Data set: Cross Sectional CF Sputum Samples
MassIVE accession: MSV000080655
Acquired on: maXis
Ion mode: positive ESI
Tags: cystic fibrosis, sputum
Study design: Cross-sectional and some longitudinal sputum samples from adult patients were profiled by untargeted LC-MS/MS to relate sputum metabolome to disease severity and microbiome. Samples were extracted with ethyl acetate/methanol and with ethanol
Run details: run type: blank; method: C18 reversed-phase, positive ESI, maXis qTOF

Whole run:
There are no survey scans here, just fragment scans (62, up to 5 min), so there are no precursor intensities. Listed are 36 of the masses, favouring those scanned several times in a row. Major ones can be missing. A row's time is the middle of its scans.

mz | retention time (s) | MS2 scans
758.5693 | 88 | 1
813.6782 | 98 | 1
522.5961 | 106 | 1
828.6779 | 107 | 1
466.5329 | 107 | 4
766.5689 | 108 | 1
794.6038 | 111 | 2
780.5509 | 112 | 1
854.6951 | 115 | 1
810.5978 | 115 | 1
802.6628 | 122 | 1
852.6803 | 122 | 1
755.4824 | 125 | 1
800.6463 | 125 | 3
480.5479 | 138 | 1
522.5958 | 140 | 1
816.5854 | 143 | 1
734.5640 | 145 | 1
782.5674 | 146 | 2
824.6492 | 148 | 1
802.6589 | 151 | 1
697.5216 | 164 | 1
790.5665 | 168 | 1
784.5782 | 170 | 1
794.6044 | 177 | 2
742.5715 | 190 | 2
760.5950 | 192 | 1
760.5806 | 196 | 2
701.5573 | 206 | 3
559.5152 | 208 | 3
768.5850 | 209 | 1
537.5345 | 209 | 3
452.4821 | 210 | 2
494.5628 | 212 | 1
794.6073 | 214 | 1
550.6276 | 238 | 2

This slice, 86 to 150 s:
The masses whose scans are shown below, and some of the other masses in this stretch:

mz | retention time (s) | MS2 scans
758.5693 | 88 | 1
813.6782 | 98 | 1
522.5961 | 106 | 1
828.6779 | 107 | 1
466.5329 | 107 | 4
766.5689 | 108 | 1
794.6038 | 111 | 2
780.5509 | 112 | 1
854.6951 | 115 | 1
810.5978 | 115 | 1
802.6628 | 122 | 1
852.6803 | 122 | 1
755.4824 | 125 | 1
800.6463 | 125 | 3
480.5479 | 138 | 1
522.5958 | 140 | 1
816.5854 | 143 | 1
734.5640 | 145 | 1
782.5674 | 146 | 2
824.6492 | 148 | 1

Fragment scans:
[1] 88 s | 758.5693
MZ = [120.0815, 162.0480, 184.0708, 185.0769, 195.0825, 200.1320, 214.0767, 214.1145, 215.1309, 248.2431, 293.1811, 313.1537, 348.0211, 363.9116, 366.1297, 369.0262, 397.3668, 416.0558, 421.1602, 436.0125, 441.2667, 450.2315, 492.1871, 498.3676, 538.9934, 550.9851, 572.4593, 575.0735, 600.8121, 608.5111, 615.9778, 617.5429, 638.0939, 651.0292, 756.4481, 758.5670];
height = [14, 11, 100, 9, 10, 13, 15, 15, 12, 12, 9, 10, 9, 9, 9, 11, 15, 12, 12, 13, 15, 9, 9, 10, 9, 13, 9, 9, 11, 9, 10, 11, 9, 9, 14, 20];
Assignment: Ion formula C42H81NO8P+; adduct and structure open.

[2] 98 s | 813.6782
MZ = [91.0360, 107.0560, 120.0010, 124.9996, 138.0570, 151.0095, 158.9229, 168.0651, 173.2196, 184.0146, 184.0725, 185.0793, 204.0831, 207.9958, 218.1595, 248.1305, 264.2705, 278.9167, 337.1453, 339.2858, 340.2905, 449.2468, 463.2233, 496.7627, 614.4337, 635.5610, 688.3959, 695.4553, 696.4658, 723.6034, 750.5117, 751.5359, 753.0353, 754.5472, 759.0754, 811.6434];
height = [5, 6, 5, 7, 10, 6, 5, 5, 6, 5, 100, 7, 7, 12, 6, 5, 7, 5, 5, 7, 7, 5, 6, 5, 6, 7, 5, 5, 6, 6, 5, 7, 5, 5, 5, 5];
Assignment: C47H94N2O6P+; most likely C47H93N2O6P as [M+H]+. No structure assigned. A better scan would help confirm this.
Peak formulas, by exact mass:
- 723.6034 C44H84O5P+ (loss of C3H10N2O)
- 184.0725 C5H15NO4P+
- 184.0146 C7H7NO3P+
- 168.0651 C8H10NO3+
- 124.9996 C2H6O4P+

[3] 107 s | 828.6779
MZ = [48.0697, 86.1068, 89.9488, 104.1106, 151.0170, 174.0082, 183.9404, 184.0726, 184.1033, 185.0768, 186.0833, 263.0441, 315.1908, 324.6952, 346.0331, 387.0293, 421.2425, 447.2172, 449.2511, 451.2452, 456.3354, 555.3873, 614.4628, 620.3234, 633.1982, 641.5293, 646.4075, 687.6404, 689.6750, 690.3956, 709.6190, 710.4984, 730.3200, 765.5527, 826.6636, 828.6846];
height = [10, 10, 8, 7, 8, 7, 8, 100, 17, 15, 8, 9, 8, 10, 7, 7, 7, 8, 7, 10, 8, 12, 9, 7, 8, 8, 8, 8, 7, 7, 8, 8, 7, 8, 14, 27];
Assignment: A weak lead: PC O-40:2, C48H94NO7P, [M+H]+. A better scan would help confirm this.
Peak formulas, by exact mass:
- 828.6846 C48H95NO7P+ (precursor)
- 687.6404 C42H88O4P+
- 641.5293 C38H74O5P+
- 315.1908 C13H32O6P+
- 184.0726 C5H15NO4P+

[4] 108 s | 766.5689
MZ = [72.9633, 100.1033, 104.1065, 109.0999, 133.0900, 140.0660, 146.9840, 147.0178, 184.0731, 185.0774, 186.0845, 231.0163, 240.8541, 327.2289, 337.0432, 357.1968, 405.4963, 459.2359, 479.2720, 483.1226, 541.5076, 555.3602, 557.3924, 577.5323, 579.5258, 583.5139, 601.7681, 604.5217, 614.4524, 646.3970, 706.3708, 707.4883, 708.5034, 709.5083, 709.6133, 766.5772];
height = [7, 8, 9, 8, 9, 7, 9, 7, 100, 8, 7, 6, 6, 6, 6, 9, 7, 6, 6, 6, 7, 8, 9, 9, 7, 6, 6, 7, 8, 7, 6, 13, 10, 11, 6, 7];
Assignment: Ion formula probably C44H81NO7P+.
Peak formulas, by exact mass:
- 766.5772 C44H81NO7P+ (precursor)
- 709.5083 C40H72NO7P+•
- 614.4524 C34H65NO6P+
- 557.3924 C31H58O6P+
- 327.2289 C15H36O5P+
- 184.0731 C5H15NO4P+
- 146.9840 C4H4O4P+
- 104.1065 C5H14NO+

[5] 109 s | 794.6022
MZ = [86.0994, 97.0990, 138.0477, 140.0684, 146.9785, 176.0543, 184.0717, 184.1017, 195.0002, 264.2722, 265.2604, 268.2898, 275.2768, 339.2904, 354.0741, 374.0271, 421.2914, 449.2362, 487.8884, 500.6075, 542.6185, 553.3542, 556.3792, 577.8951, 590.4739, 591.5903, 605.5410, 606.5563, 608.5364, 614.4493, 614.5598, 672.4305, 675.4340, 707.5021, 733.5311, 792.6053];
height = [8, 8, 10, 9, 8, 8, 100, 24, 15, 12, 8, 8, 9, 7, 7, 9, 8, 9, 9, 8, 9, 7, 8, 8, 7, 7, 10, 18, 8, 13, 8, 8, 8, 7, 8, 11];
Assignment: A weak lead: PC O-38:5, C46H84NO7P, [M+H]+.
Peak formulas, by exact mass:
- 707.5021 C41H72O7P+ (loss of C5H13N)
- 614.5598 C37H77NO3P+
- 591.5903 C43H75+
- 556.3792 C30H55NO6P+
- 421.2914 C32H37+
- 339.2904 C21H39O3+

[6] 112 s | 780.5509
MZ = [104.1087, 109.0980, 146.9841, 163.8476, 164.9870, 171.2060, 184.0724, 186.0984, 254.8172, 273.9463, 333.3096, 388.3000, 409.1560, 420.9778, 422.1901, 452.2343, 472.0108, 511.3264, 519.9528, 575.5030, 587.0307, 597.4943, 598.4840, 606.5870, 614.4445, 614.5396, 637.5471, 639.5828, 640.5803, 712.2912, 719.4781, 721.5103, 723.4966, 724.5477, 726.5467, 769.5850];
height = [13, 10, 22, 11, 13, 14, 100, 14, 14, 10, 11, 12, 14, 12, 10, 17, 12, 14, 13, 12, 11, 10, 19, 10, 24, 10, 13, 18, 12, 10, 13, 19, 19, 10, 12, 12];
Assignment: Ion formula probably C44H79NO8P+.

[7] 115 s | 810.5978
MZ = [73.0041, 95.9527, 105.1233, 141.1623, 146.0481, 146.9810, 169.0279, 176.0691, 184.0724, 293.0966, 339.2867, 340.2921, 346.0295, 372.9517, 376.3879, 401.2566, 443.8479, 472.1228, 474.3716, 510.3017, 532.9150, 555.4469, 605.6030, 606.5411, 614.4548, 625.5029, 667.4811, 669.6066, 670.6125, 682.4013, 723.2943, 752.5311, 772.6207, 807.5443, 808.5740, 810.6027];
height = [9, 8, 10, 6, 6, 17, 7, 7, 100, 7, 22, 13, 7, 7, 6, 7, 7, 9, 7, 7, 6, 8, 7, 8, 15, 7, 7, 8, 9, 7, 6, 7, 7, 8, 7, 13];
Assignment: Likely the lipid PC 38:4 (C46H84NO8P, [M+H]+).
Peak formulas, by exact mass:
- 810.6027 C46H85NO8P+ (precursor)
- 670.6125 C44H80NO3+
- 614.4548 C34H65NO6P+
- 605.6030 C44H77+
- 474.3716 C26H53NO4P+
- 184.0724 C5H15NO4P+

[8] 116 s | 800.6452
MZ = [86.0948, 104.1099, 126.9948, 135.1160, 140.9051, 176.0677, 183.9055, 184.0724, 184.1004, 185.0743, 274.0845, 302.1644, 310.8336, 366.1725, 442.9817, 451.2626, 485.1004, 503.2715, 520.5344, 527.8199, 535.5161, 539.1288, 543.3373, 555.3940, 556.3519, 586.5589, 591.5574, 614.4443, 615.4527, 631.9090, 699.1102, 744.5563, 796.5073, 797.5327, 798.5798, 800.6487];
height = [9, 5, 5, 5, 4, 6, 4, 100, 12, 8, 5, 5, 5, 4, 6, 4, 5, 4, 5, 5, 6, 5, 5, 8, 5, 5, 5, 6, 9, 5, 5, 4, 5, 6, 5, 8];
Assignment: Ion formula probably C46H91NO7P+. Likely class: Glycerophospholipids. A better scan would help confirm this.
Peak formulas, by exact mass:
- 800.6487 C46H91NO7P+ (precursor)
- 184.0724 C5H15NO4P+
- 135.1160 C10H15+

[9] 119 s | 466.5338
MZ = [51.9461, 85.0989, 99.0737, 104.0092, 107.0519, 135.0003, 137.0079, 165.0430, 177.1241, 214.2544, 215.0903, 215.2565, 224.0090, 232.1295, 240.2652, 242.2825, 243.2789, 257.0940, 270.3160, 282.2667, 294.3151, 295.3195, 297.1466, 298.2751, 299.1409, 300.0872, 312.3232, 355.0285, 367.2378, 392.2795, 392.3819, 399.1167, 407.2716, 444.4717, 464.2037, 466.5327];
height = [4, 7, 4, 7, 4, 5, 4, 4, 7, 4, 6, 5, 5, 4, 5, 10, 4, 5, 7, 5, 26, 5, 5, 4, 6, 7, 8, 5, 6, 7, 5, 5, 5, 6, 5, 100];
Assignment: Ion formula probably C32H68N+.

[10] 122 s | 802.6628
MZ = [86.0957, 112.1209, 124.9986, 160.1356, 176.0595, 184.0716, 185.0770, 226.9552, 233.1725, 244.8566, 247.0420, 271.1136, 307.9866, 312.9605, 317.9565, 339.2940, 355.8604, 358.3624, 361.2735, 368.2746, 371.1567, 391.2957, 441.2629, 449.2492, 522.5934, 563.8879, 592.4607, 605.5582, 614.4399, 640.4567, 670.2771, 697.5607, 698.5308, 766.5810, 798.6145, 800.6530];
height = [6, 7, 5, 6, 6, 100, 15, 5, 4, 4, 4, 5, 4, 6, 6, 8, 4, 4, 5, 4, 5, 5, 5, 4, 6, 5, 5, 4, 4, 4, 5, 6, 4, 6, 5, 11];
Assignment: Level 3: PC O-38:1 | C46H92NO7P | [M+H]+.
Peak formulas, by exact mass:
- 522.5934 C36H76N+
- 391.2957 C21H44O4P+
- 361.2735 C23H37O3+
- 124.9986 C2H6O4P+
- 86.0957 C5H12N+

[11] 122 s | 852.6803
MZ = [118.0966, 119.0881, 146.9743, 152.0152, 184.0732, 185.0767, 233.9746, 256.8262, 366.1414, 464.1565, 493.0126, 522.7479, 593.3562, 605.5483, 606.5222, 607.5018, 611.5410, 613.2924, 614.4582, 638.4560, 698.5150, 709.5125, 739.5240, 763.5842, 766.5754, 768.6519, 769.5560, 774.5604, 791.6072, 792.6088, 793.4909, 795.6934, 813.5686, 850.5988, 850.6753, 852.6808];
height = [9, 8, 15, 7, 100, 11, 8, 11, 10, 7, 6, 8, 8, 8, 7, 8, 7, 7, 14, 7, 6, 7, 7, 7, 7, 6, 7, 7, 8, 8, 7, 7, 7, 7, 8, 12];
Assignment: Level 3: PC O-42:4 | C50H94NO7P | [M+H]+.
Peak formulas, by exact mass:
- 766.5754 C44H81NO7P+ (loss of C6H14)
- 709.5125 C41H74O7P+
- 698.5150 C39H73NO7P+
- 638.4560 C36H65NO6P+
- 614.4582 C34H65NO6P+
- 611.5410 C41H71O3+
- 607.5018 C34H72O6P+
- 606.5222 C34H73NO5P+
- 605.5483 C39H73O4+
- 184.0732 C5H15NO4P+

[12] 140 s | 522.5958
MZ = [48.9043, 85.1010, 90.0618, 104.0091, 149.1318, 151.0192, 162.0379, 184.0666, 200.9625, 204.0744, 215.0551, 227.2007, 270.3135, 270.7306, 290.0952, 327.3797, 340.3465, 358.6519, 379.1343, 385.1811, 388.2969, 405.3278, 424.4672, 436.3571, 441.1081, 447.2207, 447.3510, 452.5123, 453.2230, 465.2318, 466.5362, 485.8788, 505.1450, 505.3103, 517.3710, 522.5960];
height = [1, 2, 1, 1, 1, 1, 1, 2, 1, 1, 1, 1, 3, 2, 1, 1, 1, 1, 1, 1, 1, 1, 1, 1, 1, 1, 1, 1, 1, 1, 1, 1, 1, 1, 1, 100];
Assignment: Ion formula probably C36H76N+.

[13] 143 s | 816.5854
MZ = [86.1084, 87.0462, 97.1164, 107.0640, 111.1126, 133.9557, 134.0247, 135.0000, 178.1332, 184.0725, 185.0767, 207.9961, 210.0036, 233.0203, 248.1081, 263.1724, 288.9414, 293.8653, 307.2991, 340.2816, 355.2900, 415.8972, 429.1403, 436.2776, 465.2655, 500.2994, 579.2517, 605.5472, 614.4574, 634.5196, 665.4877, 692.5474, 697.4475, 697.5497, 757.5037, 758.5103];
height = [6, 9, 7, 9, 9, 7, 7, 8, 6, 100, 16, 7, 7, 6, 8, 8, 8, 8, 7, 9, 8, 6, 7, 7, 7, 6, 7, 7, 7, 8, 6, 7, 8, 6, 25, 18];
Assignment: [M+H]+ of PC O-40:8, C48H82NO7P (rule-based lipid annotation).
Peak formulas, by exact mass:
- 758.5103 C44H73NO7P+ (loss of C4H10)
- 697.5497 C41H78O6P+
- 665.4877 C39H70O6P+
- 614.4574 C34H65NO6P+
- 605.5472 C39H73O4+
- 307.2991 C21H39O+
- 248.1081 C17H14NO+
- 233.0203 C8H10O6P+
- 184.0725 C5H15NO4P+
- 134.0247 C7H4NO2+

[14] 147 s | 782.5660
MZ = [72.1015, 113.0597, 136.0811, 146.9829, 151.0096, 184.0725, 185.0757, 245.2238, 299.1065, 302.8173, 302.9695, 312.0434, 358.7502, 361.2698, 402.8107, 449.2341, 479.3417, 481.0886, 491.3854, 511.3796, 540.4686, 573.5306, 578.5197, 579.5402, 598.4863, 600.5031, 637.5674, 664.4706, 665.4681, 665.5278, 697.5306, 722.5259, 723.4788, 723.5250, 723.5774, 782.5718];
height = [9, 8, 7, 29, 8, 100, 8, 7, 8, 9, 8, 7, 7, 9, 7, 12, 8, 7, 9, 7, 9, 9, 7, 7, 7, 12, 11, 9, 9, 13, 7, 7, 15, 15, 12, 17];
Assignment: C44H81NO8P+; most likely C44H80NO8P as [M+H]+. No structure assigned. Likely class: Glycerophospholipids.
Peak formulas, by exact mass:
- 782.5718 C44H81NO8P+ (precursor)
- 665.5278 C40H74O5P+
- 665.4681 C42H66O4P+
- 664.4706 C38H67NO6P+
- 637.5674 C40H78O3P+
- 491.3854 C27H56O5P+
- 299.1065 C21H15O2+
- 184.0725 C5H15NO4P+
- 113.0597 C6H9O2+

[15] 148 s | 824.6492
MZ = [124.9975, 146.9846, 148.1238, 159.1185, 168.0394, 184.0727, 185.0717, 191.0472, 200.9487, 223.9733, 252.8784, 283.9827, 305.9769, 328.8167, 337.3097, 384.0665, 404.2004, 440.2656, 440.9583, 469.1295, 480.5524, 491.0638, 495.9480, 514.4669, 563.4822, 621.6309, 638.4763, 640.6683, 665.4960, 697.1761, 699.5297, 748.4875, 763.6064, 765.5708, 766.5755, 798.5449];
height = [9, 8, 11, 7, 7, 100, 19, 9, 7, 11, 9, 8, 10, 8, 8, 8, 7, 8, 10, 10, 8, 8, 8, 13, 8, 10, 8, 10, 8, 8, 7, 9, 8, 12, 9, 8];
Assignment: C48H91NO7P+; most likely C48H90NO7P as [M+H]+. No structure assigned. Likely class: Glycerophospholipids.
Peak formulas, by exact mass:
- 766.5755 C44H81NO7P+ (loss of C4H10)
- 699.5297 C40H76O7P+
- 621.6309 C45H81+
- 480.5524 C33H70N+
- 337.3097 C22H41O2+
- 191.0472 C7H12O4P+
- 184.0727 C5H15NO4P+
- 146.9846 C4H4O4P+

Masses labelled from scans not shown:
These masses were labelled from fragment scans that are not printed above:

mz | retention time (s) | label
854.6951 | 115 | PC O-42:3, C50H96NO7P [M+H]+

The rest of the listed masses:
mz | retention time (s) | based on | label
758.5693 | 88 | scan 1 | probably C42H81NO8P+
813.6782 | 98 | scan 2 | probably C47H93N2O6P [M+H]+
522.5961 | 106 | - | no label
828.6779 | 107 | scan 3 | tentatively PC O-40:2, C48H94NO7P [M+H]+
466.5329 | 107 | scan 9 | tentatively C32H68N+
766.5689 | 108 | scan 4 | tentatively C44H81NO7P+
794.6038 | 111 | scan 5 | tentatively PC O-38:5, C46H84NO7P [M+H]+
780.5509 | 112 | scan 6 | tentatively C44H79NO8P+
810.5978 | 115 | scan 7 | likely PC 38:4, C46H84NO8P [M+H]+
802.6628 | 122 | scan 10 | PC O-38:1, C46H92NO7P [M+H]+
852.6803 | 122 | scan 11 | PC O-42:4, C50H94NO7P [M+H]+
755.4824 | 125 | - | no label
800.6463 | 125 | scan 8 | tentatively C46H91NO7P+
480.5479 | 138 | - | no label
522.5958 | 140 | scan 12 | tentatively C36H76N+
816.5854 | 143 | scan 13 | PC O-40:8, C48H82NO7P [M+H]+
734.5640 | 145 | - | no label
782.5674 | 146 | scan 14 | probably C44H80NO8P [M+H]+
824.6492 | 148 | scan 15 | probably C48H90NO7P [M+H]+